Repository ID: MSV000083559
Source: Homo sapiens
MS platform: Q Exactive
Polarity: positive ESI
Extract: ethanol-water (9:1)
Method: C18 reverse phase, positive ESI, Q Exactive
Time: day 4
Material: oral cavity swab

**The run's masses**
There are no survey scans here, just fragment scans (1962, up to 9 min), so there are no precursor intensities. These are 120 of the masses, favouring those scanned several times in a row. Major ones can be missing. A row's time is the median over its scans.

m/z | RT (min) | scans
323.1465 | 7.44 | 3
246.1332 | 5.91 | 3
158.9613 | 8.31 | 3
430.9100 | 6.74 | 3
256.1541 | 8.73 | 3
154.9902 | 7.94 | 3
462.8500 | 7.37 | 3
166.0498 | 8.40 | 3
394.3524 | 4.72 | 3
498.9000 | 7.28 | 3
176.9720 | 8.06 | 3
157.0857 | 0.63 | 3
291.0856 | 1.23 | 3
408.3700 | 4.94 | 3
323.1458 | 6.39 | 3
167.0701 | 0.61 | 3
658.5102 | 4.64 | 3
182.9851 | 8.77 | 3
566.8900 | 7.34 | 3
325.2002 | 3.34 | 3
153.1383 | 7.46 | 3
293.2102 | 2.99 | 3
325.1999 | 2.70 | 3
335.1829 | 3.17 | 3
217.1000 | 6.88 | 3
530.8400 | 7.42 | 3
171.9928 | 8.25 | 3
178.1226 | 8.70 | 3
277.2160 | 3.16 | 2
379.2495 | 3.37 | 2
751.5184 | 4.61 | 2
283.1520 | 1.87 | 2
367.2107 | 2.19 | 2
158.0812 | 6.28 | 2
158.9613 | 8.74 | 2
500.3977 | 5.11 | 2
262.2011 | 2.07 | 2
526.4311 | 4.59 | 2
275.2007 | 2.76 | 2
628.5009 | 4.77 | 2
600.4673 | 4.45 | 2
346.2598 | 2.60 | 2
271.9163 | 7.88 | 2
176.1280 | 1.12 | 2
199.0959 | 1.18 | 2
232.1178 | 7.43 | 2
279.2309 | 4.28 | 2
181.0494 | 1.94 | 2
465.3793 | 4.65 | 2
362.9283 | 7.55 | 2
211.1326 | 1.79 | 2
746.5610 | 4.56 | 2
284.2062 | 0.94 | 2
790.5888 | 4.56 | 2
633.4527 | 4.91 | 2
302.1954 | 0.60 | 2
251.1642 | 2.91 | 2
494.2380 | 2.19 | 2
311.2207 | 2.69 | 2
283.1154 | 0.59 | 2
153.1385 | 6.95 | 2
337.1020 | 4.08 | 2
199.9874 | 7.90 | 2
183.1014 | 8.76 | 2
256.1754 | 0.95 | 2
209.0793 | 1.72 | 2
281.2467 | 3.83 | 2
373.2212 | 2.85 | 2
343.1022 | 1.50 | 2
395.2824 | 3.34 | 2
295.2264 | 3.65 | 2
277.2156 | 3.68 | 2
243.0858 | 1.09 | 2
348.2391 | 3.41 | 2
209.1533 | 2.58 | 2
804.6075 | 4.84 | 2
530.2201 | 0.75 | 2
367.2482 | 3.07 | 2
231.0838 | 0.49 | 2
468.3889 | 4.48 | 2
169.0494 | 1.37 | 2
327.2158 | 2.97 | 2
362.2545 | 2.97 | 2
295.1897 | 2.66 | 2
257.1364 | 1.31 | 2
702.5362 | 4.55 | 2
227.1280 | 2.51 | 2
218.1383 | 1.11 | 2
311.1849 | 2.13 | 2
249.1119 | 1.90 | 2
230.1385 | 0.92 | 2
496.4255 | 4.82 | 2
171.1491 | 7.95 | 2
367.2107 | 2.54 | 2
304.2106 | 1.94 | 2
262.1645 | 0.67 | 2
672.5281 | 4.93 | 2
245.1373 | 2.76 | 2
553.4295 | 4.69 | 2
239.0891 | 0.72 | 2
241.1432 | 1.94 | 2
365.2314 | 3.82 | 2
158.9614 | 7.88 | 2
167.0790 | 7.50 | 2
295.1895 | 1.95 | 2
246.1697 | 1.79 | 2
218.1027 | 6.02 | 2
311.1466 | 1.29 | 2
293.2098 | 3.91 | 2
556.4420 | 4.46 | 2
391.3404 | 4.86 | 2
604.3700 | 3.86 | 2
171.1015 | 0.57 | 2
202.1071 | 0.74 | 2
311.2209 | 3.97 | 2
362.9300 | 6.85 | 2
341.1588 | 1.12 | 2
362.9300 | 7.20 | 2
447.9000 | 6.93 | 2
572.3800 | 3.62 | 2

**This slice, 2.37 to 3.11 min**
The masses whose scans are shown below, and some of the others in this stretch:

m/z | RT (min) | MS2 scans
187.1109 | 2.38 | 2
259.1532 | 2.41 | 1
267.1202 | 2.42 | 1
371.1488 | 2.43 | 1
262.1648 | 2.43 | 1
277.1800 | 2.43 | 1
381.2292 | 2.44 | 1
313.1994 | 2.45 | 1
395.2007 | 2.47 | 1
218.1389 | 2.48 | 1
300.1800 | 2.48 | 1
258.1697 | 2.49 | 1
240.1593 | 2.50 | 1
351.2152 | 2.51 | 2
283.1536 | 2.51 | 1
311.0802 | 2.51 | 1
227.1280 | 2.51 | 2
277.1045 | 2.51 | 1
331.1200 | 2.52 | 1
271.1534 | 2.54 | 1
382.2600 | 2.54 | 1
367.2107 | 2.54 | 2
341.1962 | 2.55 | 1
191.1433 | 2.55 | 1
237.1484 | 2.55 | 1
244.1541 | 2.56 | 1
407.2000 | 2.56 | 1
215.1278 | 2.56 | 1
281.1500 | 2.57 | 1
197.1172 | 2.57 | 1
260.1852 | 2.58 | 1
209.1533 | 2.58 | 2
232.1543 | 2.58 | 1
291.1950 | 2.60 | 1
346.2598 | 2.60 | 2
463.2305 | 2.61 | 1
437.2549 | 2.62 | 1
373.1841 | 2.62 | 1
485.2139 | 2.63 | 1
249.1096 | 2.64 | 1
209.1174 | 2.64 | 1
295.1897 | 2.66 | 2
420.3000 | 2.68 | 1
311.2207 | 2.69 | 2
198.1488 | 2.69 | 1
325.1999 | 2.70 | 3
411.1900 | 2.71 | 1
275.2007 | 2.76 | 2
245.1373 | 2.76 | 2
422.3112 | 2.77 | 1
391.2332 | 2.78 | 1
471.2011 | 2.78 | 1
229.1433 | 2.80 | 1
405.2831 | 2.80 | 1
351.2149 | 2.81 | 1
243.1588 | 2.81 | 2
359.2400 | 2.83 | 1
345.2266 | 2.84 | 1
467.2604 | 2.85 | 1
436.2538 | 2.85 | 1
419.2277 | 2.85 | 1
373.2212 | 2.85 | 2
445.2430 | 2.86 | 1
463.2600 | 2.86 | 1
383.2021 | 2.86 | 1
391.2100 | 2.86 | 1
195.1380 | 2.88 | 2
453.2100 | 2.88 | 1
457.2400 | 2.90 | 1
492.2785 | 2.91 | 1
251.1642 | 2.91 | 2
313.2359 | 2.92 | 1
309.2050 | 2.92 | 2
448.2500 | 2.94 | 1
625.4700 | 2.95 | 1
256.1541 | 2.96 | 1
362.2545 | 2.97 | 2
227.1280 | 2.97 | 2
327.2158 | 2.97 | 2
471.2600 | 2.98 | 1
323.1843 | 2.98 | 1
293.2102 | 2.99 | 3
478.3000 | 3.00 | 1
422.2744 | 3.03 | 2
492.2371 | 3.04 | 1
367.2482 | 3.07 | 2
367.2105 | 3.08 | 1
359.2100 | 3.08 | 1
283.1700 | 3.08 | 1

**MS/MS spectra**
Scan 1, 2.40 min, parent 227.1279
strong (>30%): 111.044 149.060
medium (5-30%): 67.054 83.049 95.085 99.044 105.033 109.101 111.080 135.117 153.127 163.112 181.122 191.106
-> The ion is C12H19O4+. (p = 1.00).
Peak assignments:
- 191.106: C12H15O2+ (loss of 2 H2O)
- 181.122: C11H17O2+ (loss of CH2O2)
- 163.112: C11H15O+ (loss of CH2O2 + H2O)
- 153.127: C10H17O+ (loss of C2H2O3)
- 149.060: C9H9O2+
- 135.117: C10H15+ (loss of C2H4O4)
- 111.080: C7H11O+ (loss of C5H8O3)
- 111.044: C6H7O2+ (loss of C6H12O2)
- 109.101: C8H13+ (loss of C4H6O4)
- 105.033: C7H5O+
- 99.044: C5H7O2+ (loss of C7H12O2)
- 95.085: C7H11+ (loss of C5H8O4)
- 83.049: C5H7O+ (loss of C7H12O3)
- 67.054: C5H7+ (loss of C7H12O4)

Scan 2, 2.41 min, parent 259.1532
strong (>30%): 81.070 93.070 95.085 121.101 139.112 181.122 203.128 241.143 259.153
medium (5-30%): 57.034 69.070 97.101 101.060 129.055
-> C13H23O5+; most likely C13H22O5 as [M+H]+. No structure assigned. (p = 0.80).
Possible structures for C13H22O5 [M+H]+ (probability):
- 10-(oxiran-2-ylmethoxy)-10-oxodecanoic acid, O=C(O)CCCCCCCCC(=O)OCC1CO1, p=9%
- O=C1CCCCCCCCC(=O)OCC(O)CO1 (in silico), p=3%
- not listed, p=88%
Peak assignments:
- 259.153: C13H23O5+ precursor
- 241.143: C13H21O4+ (loss of H2O)
- 203.128: C10H19O4+ (loss of C3H4O)
- 181.122: C11H17O2+ (loss of C2H6O3)
- 139.112: C9H15O+ (loss of C4H8O4)
- 129.055: C6H9O3+ (loss of C7H14O2)
- 101.060: C5H9O2+ (loss of C8H14O3)
- 97.101: C7H13+ (loss of C6H10O5)
- 95.085: C7H11+ (loss of C6H12O5)
- 93.070: C7H9+ (loss of C6H14O5)
- 81.070: C6H9+ (loss of C7H14O5)
- 69.070: C5H9+ (loss of C8H14O5)
- 57.034: C3H5O+

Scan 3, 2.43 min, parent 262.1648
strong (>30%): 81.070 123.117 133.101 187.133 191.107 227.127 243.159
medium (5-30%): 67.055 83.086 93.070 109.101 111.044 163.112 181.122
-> C12H24NO5+; most likely C12H20O5 as [M+NH4]+. No structure assigned. (p = 0.97).
Peak assignments:
- 227.127: C12H19O4+ (loss of H2O + NH3)
- 191.107: C12H15O2+
- 187.133: C10H19O3+ (loss of C2H5NO2)
- 181.122: C11H17O2+
- 163.112: C11H15O+
- 133.101: C10H13+
- 123.117: C9H15+ (loss of C3H9NO5)
- 111.044: C6H7O2+
- 109.101: C8H13+ (loss of C4H11NO5)
- 93.070: C7H9+
- 83.086: C6H11+ (loss of C6H13NO5)
- 81.070: C6H9+ (loss of C6H15NO5)
- 67.055: C5H7+ (loss of C7H17NO5)

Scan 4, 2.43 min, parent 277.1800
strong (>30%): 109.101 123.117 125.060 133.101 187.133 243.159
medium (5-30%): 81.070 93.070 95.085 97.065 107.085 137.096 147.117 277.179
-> The ion is C17H25O3+. (p = 1.00).
Peak assignments:
- 277.179: C17H25O3+ precursor
- 187.133: C10H19O3+ (loss of C7H6)
- 147.117: C11H15+ (loss of C6H10O3)
- 137.096: C9H13O+ (loss of C8H12O2)
- 133.101: C10H13+ (loss of C7H12O3)
- 125.060: C7H9O2+ (loss of C10H16O)
- 123.117: C9H15+ (loss of C8H10O3)
- 109.101: C8H13+ (loss of C9H12O3)
- 107.085: C8H11+ (loss of C9H14O3)
- 97.065: C6H9O+ (loss of C11H16O2)
- 95.085: C7H11+ (loss of C10H14O3)
- 93.070: C7H9+ (loss of C10H16O3)
- 81.070: C6H9+ (loss of C11H16O3)

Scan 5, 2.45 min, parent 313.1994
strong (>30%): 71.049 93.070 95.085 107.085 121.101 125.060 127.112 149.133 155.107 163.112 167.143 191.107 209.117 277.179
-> C17H29O5+; most likely C17H28O5 as [M+H]+. No structure assigned. (p = 0.73).
Peak assignments:
- 277.179: C17H25O3+ (loss of 2 H2O)
- 209.117: C12H17O3+ (loss of C5H12O2)
- 167.143: C11H19O+ (loss of C6H10O4)
- 163.112: C11H15O+ (loss of C6H14O4)
- 155.107: C9H15O2+ (loss of C8H14O3)
- 149.133: C11H17+ (loss of C6H12O5)
- 127.112: C8H15O+ (loss of C9H14O4)
- 125.060: C7H9O2+ (loss of C10H20O3)
- 107.085: C8H11+
- 95.085: C7H11+
- 93.070: C7H9+
- 71.049: C4H7O+

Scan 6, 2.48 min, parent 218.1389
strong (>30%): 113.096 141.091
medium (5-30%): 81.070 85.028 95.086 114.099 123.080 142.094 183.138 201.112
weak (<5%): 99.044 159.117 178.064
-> C10H20NO4+; most likely C10H16O4 as [M+NH4]+. No structure assigned. (p = 0.98).
Peak assignments:
- 201.112: C10H17O4+ (loss of NH3)
- 141.091: C8H13O2+ (loss of C2H7NO2)
- 113.096: C7H13O+ (loss of C3H7NO3)
- 99.044: C5H7O2+ (loss of C5H13NO2)
- 95.086: C7H11+ (loss of C3H9NO4)
- 85.028: C4H5O2+ (loss of C6H15NO2)
- 81.070: C6H9+ (loss of C4H11NO4)

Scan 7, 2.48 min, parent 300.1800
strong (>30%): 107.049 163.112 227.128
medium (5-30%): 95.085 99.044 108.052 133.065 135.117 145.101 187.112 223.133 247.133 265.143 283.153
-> C15H26NO5+; most likely C15H22O5 as [M+NH4]+. No structure assigned. (p = 0.96).
Possible structures for C15H22O5 [M+NH4]+ (probability):
- artemisinin, CC1CCC2C(C)C(=O)OC3OC4(C)CCC1C32OO4, p=8%
- Pleurospiroketal A, C=C1C2CCC(C)(O)C(O)C2OC12OC(C)(C)CC2=O, p=4%
- 4,4-bis(2-oxopropyl)nonane-2,5,8-trione, CC(=O)CCC(=O)C(CC(C)=O)(CC(C)=O)CC(C)=O, p=4%
- C=C1C(=O)OC(CC(C)=O)C1CC(=O)C(C)CCCO, p=3%
- not listed, p=81%
Peak assignments:
- 283.153: C15H23O5+ (loss of NH3)
- 265.143: C15H21O4+ (loss of H2O + NH3)
- 247.133: C15H19O3+ (loss of 2 H2O + NH3)
- 227.128: C12H19O4+ (loss of C3H7NO)
- 223.133: C13H19O3+ (loss of C2H7NO2)
- 187.112: C13H15O+
- 163.112: C11H15O+ (loss of C4H11NO4)
- 145.101: C11H13+
- 135.117: C10H15+ (loss of C5H11NO5)
- 133.065: C9H9O+
- 107.049: C7H7O+ (loss of C8H19NO4)
- 99.044: C5H7O2+
- 95.085: C7H11+

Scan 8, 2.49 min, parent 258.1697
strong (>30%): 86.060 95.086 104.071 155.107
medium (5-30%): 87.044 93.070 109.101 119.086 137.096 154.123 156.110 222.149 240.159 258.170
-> C13H24NO4+; most likely C13H23NO4 as [M+H]+. No structure assigned. (p = 0.89).
Peak assignments:
- 258.170: C13H24NO4+ precursor
- 240.159: C13H22NO3+ (loss of H2O)
- 222.149: C13H20NO2+ (loss of 2 H2O)
- 155.107: C9H15O2+ (loss of C4H9NO2)
- 154.123: C9H16NO+ (loss of C4H8O3)
- 137.096: C9H13O+ (loss of C4H11NO3)
- 119.086: C9H11+
- 109.101: C8H13+ (loss of C5H11NO4)
- 104.071: C4H10NO2+ (loss of C9H14O2)
- 95.086: C7H11+ (loss of C6H13NO4)
- 93.070: C7H9+ (loss of C6H15NO4)
- 87.044: C4H7O2+ (loss of C9H17NO2)
- 86.060: C4H8NO+ (loss of C9H16O3)

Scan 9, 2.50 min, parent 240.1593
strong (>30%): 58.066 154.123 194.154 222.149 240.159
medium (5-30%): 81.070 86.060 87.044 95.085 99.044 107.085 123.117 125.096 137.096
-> Elutes with scan 8, and together they fit one molecule, C13H23NO4, as [M+H]+ there and [M+H-H2O]+ here. That would make the ion C13H22NO3+.
Peak assignments:
- 240.159: C13H22NO3+ precursor
- 222.149: C13H20NO2+ (loss of H2O)
- 194.154: C12H20NO+ (loss of CH2O2)
- 154.123: C9H16NO+ (loss of C4H6O2)
- 137.096: C9H13O+ (loss of C4H9NO2)
- 123.117: C9H15+ (loss of C4H7NO3)
- 107.085: C8H11+ (loss of C5H11NO3)
- 99.044: C5H7O2+ (loss of C8H15NO)
- 95.085: C7H11+ (loss of C6H11NO3)
- 87.044: C4H7O2+ (loss of C9H15NO)
- 86.060: C4H8NO+ (loss of C9H14O2)
- 81.070: C6H9+ (loss of C7H13NO3)
- 58.066: C3H8N+ (loss of C10H14O3)

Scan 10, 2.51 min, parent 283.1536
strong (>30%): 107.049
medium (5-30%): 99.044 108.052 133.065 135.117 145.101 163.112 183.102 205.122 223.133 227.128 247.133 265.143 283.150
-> Comes out with scan 7, and the two masses fit one molecule, C15H22O5, as [M+NH4]+ there and [M+H]+ here. That would make the ion C15H23O5+.
Peak assignments:
- 265.143: C15H21O4+ (loss of H2O)
- 247.133: C15H19O3+ (loss of 2 H2O)
- 227.128: C12H19O4+ (loss of C3H4O)
- 223.133: C13H19O3+ (loss of C2H4O2)
- 205.122: C13H17O2+ (loss of C2H6O3)
- 183.102: C10H15O3+ (loss of C5H8O2)
- 163.112: C11H15O+ (loss of C4H8O4)
- 145.101: C11H13+ (loss of C4H10O5)
- 135.117: C10H15+ (loss of C5H8O5)
- 133.065: C9H9O+ (loss of C6H14O4)
- 107.049: C7H7O+ (loss of C8H16O4)
- 99.044: C5H7O2+ (loss of C10H16O3)

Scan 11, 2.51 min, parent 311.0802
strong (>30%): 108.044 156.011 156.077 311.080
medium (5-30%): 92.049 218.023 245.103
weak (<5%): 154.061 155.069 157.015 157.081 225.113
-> Sulfadimethoxine, C12H14N4O4S, [M+H]+, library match (level 2). SMILES COc1cc(NS(=O)(=O)c2ccc(N)cc2)nc(OC)n1 Alternative with the same formula: Sulfadoxine (COc1ncnc(NS(=O)(=O)c2ccc(N)cc2)c1OC).
Peak assignments:
- 311.080: C12H15N4O4S+ precursor
- 245.103: C12H13N4O2+ (loss of H2O2S)
- 218.023: C6H8N3O4S+ (loss of C6H7N)
- 156.077: C6H10N3O2+ (loss of C6H5NO2S)
- 156.011: C6H6NO2S+ (loss of C6H9N3O2)
- 154.061: C6H8N3O2+ (loss of C6H7NO2S)
- 108.044: C6H6NO+
- 92.049: C6H6N+

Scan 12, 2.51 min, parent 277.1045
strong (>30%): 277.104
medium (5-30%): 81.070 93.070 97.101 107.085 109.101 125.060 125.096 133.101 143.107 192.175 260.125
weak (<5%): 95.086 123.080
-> C13H18NaO5+; most likely C13H18O5 as [M+Na]+. No structure assigned. (p = 0.94).
Peak assignments:
- 277.104: C13H18NaO5+ precursor
- 143.107: C8H15O2+ (loss of C5H3NaO3)
- 133.101: C10H13+ (loss of C3H5NaO5)
- 125.060: C7H9O2+ (loss of C6H9NaO3)
- 109.101: C8H13+ (loss of C5H5NaO5)
- 107.085: C8H11+ (loss of C5H7NaO5)
- 97.101: C7H13+ (loss of C6H5NaO5)
- 95.086: C7H11+ (loss of C6H7NaO5)
- 93.070: C7H9+ (loss of C6H9NaO5)
- 81.070: C6H9+ (loss of C7H9NaO5)

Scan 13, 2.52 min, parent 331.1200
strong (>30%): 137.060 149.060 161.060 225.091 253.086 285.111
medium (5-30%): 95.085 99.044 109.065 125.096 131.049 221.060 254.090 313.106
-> C18H19O6+; most likely C18H18O6 as [M+H]+. No structure assigned. (p = 0.97).
Possible structures for C18H18O6 [M+H]+ (probability):
- Ficusal, COc1cc(C2Oc3c(OC)cc(C=O)cc3C2CO)ccc1O, p=9%
- 3,4-bis(4-hydroxy-3-methoxyphenyl)oxolan-2-one, COc1cc(C2COC(=O)C2c2ccc(O)c(OC)c2)ccc1O, p=4%
- not listed, p=87%
Peak assignments:
- 313.106: C18H17O5+ (loss of H2O)
- 285.111: C17H17O4+ (loss of CH2O2)
- 253.086: C16H13O3+ (loss of C2H6O3)
- 225.091: C15H13O2+ (loss of C3H6O4)
- 221.060: C15H9O2+
- 161.060: C10H9O2+ (loss of C8H10O4)
- 149.060: C9H9O2+ (loss of C9H10O4)
- 137.060: C8H9O2+ (loss of C10H10O4)
- 131.049: C9H7O+
- 109.065: C7H9O+
- 99.044: C5H7O2+
- 95.085: C7H11+

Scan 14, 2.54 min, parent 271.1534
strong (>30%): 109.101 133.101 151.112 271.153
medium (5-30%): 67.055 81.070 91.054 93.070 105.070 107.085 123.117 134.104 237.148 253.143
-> The ion is C14H23O5+. (p = 0.99).
Peak assignments:
- 271.153: C14H23O5+ precursor
- 253.143: C14H21O4+ (loss of H2O)
- 151.112: C10H15O+ (loss of C4H8O4)
- 133.101: C10H13+ (loss of C4H10O5)
- 123.117: C9H15+ (loss of C5H8O5)
- 109.101: C8H13+ (loss of C6H10O5)
- 107.085: C8H11+ (loss of C6H12O5)
- 105.070: C8H9+ (loss of C6H14O5)
- 93.070: C7H9+ (loss of C7H14O5)
- 91.054: C7H7+ (loss of C7H16O5)
- 81.070: C6H9+ (loss of C8H14O5)
- 67.055: C5H7+

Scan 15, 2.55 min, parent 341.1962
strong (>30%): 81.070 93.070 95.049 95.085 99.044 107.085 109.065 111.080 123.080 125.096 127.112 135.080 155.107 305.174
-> The ion is C18H29O6+. (p = 0.98).
Peak assignments:
- 305.174: C18H25O4+ (loss of 2 H2O)
- 155.107: C9H15O2+ (loss of C9H14O4)
- 127.112: C8H15O+
- 111.080: C7H11O+
- 109.065: C7H9O+
- 107.085: C8H11+
- 99.044: C5H7O2+
- 95.085: C7H11+
- 95.049: C6H7O+
- 93.070: C7H9+
- 81.070: C6H9+

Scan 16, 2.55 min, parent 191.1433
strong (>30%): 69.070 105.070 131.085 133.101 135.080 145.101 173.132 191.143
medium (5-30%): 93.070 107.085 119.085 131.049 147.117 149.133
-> The ion is C13H19O+. (p = 1.00).
Peak assignments:
- 191.143: C13H19O+ precursor
- 173.132: C13H17+ (loss of H2O)
- 149.133: C11H17+ (loss of C2H2O)
- 147.117: C11H15+ (loss of C2H4O)
- 145.101: C11H13+ (loss of C2H6O)
- 133.101: C10H13+ (loss of C3H6O)
- 131.085: C10H11+ (loss of C3H8O)
- 119.085: C9H11+ (loss of C4H8O)
- 107.085: C8H11+ (loss of C5H8O)
- 105.070: C8H9+ (loss of C5H10O)
- 93.070: C7H9+ (loss of C6H10O)
- 69.070: C5H9+ (loss of C8H10O)

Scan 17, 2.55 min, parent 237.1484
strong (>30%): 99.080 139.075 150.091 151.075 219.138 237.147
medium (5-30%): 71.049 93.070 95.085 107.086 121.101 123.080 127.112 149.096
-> The ion is C14H21O3+. (p = 1.00).
Peak assignments:
- 237.147: C14H21O3+ precursor
- 219.138: C14H19O2+ (loss of H2O)
- 151.075: C9H11O2+ (loss of C5H10O)
- 149.096: C10H13O+ (loss of C4H8O2)
- 139.075: C8H11O2+ (loss of C6H10O)
- 127.112: C8H15O+ (loss of C6H6O2)
- 107.086: C8H11+ (loss of C6H10O3)
- 99.080: C6H11O+ (loss of C8H10O2)
- 95.085: C7H11+ (loss of C7H10O3)
- 93.070: C7H9+ (loss of C7H12O3)
- 71.049: C4H7O+ (loss of C10H14O2)

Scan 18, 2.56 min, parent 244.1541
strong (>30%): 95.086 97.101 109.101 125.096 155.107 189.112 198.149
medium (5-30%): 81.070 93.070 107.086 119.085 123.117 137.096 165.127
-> The ion is C12H22NO4+. (p = 1.00).
Peak assignments:
- 198.149: C11H20NO2+ (loss of CH2O2)
- 189.112: C9H17O4+ (loss of C3H5N)
- 165.127: C11H17O+ (loss of CH5NO3)
- 155.107: C9H15O2+ (loss of C3H7NO2)
- 137.096: C9H13O+ (loss of C3H9NO3)
- 123.117: C9H15+ (loss of C3H7NO4)
- 119.085: C9H11+
- 109.101: C8H13+ (loss of C4H9NO4)
- 107.086: C8H11+ (loss of C4H11NO4)
- 97.101: C7H13+ (loss of C5H9NO4)
- 95.086: C7H11+ (loss of C5H11NO4)
- 93.070: C7H9+ (loss of C5H13NO4)
- 81.070: C6H9+ (loss of C6H13NO4)

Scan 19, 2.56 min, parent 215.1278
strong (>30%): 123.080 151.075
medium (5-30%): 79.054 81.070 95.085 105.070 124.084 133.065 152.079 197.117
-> The ion is C11H19O4+. (p = 1.00). Class: Fatty Acyls.
Peak assignments:
- 197.117: C11H17O3+ (loss of H2O)
- 151.075: C9H11O2+
- 133.065: C9H9O+
- 105.070: C8H9+
- 95.085: C7H11+ (loss of C4H8O4)
- 81.070: C6H9+ (loss of C5H10O4)
- 79.054: C6H7+ (loss of C5H12O4)

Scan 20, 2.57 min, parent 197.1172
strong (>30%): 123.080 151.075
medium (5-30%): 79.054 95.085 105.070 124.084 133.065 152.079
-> The ion is C11H17O3+. (p = 1.00).
Peak assignments:
- 151.075: C9H11O2+ (loss of C2H6O)
- 133.065: C9H9O+
- 105.070: C8H9+ (loss of C3H8O3)
- 95.085: C7H11+ (loss of C4H6O3)
- 79.054: C6H7+ (loss of C5H10O3)

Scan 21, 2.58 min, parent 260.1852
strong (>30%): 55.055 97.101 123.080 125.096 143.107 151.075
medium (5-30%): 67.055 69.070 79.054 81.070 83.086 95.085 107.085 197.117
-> The ion is C13H26NO4+. (p = 0.94).
Peak assignments:
- 197.117: C11H17O3+
- 143.107: C8H15O2+ (loss of C5H11NO2)
- 107.085: C8H11+
- 97.101: C7H13+ (loss of C6H13NO4)
- 95.085: C7H11+ (loss of C6H15NO4)
- 83.086: C6H11+ (loss of C7H15NO4)
- 81.070: C6H9+ (loss of C7H17NO4)
- 79.054: C6H7+
- 69.070: C5H9+ (loss of C8H17NO4)
- 67.055: C5H7+ (loss of C8H19NO4)
- 55.055: C4H7+

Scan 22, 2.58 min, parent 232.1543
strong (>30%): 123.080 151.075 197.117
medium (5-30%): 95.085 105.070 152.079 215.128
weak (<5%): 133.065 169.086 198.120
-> The ion is C11H22NO4+. (p = 1.00).
Peak assignments:
- 215.128: C11H19O4+ (loss of NH3)
- 197.117: C11H17O3+ (loss of H2O + NH3)
- 169.086: C9H13O3+
- 151.075: C9H11O2+
- 133.065: C9H9O+
- 105.070: C8H9+
- 95.085: C7H11+ (loss of C4H11NO4)

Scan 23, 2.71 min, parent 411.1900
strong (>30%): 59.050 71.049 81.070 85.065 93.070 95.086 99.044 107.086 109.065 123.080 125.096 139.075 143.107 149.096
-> Small ions: 107.086 C8H11+, 95.086 C7H11+, 93.070 C7H9+, 81.070 C6H9+, 59.050 C3H7O+. Formula candidates: C23H27N2O5+ 0.26. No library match.

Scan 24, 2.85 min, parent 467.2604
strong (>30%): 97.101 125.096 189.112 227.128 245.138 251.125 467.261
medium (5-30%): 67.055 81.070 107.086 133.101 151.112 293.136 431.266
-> Best ion formula, uncertain: C23H40NaO8+. The call may need more than this one scan. (p = 0.62).
Peak assignments:
- 467.261: C23H40NaO8+ precursor
- 431.266: C22H39O8+ (loss of CHNa)
- 293.136: C14H22NaO5+ (loss of C9H18O3)
- 251.125: C12H20NaO4+
- 245.138: C12H21O5+
- 227.128: C12H19O4+
- 189.112: C9H17O4+
- 151.112: C10H15O+
- 133.101: C10H13+
- 107.086: C8H11+
- 97.101: C7H13+
- 81.070: C6H9+
- 67.055: C5H7+

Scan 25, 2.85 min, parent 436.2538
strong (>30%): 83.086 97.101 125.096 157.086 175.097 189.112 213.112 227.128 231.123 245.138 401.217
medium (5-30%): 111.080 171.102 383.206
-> Best ion formula, uncertain: C20H38NO9+.
Peak assignments:
- 401.217: C20H33O8+ (loss of H2O + NH3)
- 383.206: C20H31O7+ (loss of 2 H2O + NH3)
- 245.138: C12H21O5+ (loss of C8H17NO4)
- 231.123: C11H19O5+
- 227.128: C12H19O4+
- 213.112: C11H17O4+
- 189.112: C9H17O4+
- 175.097: C8H15O4+
- 171.102: C9H15O3+
- 157.086: C8H13O3+
- 111.080: C7H11O+
- 97.101: C7H13+
- 83.086: C6H11+

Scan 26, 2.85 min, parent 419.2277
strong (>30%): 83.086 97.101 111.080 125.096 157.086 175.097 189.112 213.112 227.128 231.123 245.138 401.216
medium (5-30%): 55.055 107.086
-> Best ion formula, uncertain: C20H35O9+.
Peak assignments:
- 401.216: C20H33O8+ (loss of H2O)
- 245.138: C12H21O5+ (loss of C8H14O4)
- 231.123: C11H19O5+ (loss of C9H16O4)
- 227.128: C12H19O4+ (loss of C8H16O5)
- 213.112: C11H17O4+
- 189.112: C9H17O4+
- 175.097: C8H15O4+
- 157.086: C8H13O3+
- 111.080: C7H11O+
- 107.086: C8H11+
- 97.101: C7H13+
- 83.086: C6H11+
- 55.055: C4H7+

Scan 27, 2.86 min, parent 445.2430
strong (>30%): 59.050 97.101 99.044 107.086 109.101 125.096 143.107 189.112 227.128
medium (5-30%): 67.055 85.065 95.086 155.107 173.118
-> Best ion formula, uncertain: C22H37O9+. (p = 0.81).
Peak assignments:
- 227.128: C12H19O4+
- 189.112: C9H17O4+
- 173.118: C9H17O3+
- 155.107: C9H15O2+
- 143.107: C8H15O2+
- 109.101: C8H13+
- 107.086: C8H11+
- 99.044: C5H7O2+
- 97.101: C7H13+
- 95.086: C7H11+
- 85.065: C5H9O+
- 67.055: C5H7+
- 59.050: C3H7O+

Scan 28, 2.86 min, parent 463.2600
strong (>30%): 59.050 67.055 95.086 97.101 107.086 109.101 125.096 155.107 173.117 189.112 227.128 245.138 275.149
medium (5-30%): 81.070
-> Small ions: 109.101 C8H13+, 107.086 C8H11+, 97.101 C7H13+, 95.086 C7H11+, 81.070 C6H9+, 67.055 C5H7+, 59.050 C3H7O+. Formula: undetermined. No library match.

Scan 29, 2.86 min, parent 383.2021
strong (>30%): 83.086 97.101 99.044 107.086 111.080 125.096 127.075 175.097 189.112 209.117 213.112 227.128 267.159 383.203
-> Best ion formula, uncertain: C18H32NaO7+. This ion alone may not settle the call. (p = 0.58).
Peak assignments:
- 383.203: C18H32NaO7+ precursor
- 267.159: C15H23O4+
- 227.128: C12H19O4+ (loss of C6H13NaO3)
- 213.112: C11H17O4+ (loss of C7H15NaO3)
- 209.117: C12H17O3+
- 189.112: C9H17O4+ (loss of C9H15NaO3)
- 175.097: C8H15O4+
- 127.075: C7H11O2+
- 111.080: C7H11O+
- 107.086: C8H11+
- 99.044: C5H7O2+
- 97.101: C7H13+
- 83.086: C6H11+

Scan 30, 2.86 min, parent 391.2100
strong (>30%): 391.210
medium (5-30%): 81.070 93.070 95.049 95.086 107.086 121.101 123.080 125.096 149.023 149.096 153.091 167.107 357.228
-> Best ion formula, uncertain: C20H32NaO6+. This scan alone may not settle the call. (p = 0.62).
Peak assignments:
- 391.210: C20H32NaO6+ precursor
- 167.107: C10H15O2+
- 153.091: C9H13O2+
- 149.096: C10H13O+
- 149.023: C8H5O3+
- 107.086: C8H11+
- 95.086: C7H11+
- 95.049: C6H7O+
- 93.070: C7H9+
- 81.070: C6H9+

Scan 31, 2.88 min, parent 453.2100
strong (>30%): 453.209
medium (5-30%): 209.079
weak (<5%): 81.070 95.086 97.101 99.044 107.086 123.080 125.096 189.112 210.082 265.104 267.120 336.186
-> C21H34NaO9+; most likely C21H34O9 as [M+Na]+. No structure assigned. (p = 0.86).
Peak assignments:
- 453.209: C21H34NaO9+ precursor
- 267.120: C12H20NaO5+ (loss of C9H14O4)
- 265.104: C12H18NaO5+ (loss of C9H16O4)
- 209.079: C9H14NaO4+
- 189.112: C9H17O4+
- 107.086: C8H11+
- 99.044: C5H7O2+
- 97.101: C7H13+
- 95.086: C7H11+
- 81.070: C6H9+

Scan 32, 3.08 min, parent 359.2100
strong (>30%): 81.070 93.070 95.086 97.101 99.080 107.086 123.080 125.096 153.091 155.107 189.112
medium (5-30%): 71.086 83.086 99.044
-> Small ions: 107.086 C8H11+, 97.101 C7H13+, 95.086 C7H11+, 93.070 C7H9+, 83.086 C6H11+, 81.070 C6H9+, 71.086 C5H11+. Formula candidates: C16H31N4O3S+ 0.18. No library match.

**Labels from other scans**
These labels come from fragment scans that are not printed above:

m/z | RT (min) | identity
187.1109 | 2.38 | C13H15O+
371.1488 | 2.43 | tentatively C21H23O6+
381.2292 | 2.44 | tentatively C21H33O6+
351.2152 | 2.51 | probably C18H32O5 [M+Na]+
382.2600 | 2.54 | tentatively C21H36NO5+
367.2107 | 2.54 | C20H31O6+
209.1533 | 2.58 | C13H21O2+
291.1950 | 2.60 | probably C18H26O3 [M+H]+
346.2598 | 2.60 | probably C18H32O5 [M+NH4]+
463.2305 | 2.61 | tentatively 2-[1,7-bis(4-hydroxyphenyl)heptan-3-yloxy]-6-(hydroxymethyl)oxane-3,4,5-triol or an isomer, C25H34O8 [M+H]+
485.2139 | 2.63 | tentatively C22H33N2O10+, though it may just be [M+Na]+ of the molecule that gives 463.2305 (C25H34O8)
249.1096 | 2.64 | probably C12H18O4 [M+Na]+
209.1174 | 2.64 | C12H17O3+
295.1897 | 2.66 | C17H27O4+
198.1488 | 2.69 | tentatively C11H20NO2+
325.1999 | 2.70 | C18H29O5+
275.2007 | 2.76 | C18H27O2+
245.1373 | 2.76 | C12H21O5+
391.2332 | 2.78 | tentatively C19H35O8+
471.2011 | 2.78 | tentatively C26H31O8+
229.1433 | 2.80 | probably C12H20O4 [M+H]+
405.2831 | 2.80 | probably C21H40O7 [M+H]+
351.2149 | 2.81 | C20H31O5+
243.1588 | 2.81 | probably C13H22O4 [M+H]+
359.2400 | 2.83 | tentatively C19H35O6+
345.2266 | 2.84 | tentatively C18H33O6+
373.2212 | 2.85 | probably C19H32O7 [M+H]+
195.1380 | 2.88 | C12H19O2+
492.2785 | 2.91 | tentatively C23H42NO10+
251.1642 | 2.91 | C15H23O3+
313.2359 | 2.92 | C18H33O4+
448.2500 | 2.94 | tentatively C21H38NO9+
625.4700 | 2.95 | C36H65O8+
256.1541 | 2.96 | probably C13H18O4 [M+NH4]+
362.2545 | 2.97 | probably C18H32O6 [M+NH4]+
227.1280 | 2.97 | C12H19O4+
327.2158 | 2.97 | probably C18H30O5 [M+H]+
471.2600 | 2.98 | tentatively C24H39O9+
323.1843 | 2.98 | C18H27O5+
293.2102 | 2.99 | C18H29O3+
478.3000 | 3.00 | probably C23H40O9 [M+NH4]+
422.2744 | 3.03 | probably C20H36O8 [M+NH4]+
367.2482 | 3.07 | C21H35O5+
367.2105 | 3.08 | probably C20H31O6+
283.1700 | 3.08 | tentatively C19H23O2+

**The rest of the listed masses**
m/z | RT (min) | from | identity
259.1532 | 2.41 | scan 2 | probably C13H22O5 [M+H]+
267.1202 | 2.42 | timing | probably [M+Na]+ of the molecule that gives 262.1648 (C12H20O5)
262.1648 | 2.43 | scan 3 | probably C12H20O5 [M+NH4]+
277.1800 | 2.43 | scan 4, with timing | probably [M+H-2H2O]+ of the molecule that gives 313.1994 (C17H28O5)
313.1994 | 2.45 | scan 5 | probably C17H28O5 [M+H]+
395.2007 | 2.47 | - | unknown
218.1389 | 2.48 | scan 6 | probably C10H16O4 [M+NH4]+
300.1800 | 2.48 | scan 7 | probably C15H22O5 [M+NH4]+
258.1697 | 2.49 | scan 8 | probably C13H23NO4 [M+H]+
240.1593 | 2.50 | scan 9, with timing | probably [M+H-H2O]+ of the molecule that gives 258.1697 (C13H23NO4)
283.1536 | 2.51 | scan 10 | C15H23O5+
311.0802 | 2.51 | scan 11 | putatively Sulfadimethoxine or an isomer, C12H14N4O4S [M+H]+, often an added standard
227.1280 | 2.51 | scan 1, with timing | probably [M+H-H2O]+ of the molecule that gives 262.1648 (C12H20O5)
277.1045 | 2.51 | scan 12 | probably C13H18O5 [M+Na]+
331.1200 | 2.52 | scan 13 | probably C18H18O6 [M+H]+
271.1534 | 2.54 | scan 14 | C14H23O5+
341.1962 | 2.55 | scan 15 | C18H29O6+
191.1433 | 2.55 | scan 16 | C13H19O+
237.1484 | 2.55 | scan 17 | C14H21O3+
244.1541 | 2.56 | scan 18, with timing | probably [M+NH4]+ of the molecule that gives 249.1096 (C12H18O4)
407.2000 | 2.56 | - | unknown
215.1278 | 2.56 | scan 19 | C11H19O4+
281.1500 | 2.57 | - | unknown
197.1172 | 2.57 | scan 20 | C11H17O3+
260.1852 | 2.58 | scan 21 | C13H26NO4+
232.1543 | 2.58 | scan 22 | C11H22NO4+
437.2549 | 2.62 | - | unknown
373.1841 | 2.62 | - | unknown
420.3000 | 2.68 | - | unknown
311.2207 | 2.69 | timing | probably [M+H-H2O]+ of the molecule that gives 346.2598 (C18H32O5)
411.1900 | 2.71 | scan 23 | unknown
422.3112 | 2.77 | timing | probably [M+NH4]+ of the molecule that gives 405.2831 (C21H40O7)
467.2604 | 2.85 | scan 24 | tentatively C23H40NaO8+
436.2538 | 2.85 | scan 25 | tentatively C20H38NO9+
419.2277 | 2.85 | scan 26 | tentatively C20H35O9+
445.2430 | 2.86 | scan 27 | tentatively C22H37O9+
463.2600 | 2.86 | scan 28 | unknown
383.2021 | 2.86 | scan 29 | tentatively C18H32NaO7+
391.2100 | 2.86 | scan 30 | tentatively C20H32NaO6+
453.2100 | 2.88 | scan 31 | probably C21H34O9 [M+Na]+
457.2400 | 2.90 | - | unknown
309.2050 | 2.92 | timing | probably [M+H-H2O]+ of the molecule that gives 327.2158 (C18H30O5)
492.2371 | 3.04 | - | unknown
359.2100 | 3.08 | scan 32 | unknown

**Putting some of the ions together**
- At 2.43 min, 3 masses probably come from one molecule, C12H20O5: 262.1648 [M+NH4]+, 267.1202 [M+Na]+ and 227.1280 [M+H-H2O]+.
- At 2.45 min, 2 masses probably come from one molecule, C17H28O5: 313.1994 [M+H]+ and 277.1800 [M+H-2H2O]+.
- At 2.49 min, 2 masses probably come from one molecule, C13H23NO4: 258.1697 [M+H]+ and 240.1593 [M+H-H2O]+.
- At 2.60 min, 2 masses probably come from one molecule, C18H32O5: 346.2598 [M+NH4]+ and 311.2207 [M+H-H2O]+.
- At 2.64 min, 2 masses probably come from one molecule, C12H18O4: 249.1096 [M+Na]+ and 244.1541 [M+NH4]+.
- At 2.80 min, 2 masses probably come from one molecule, C21H40O7: 405.2831 [M+H]+ and 422.3112 [M+NH4]+.
- At 2.97 min, 2 masses probably come from one molecule, C18H30O5: 327.2158 [M+H]+ and 309.2050 [M+H-H2O]+.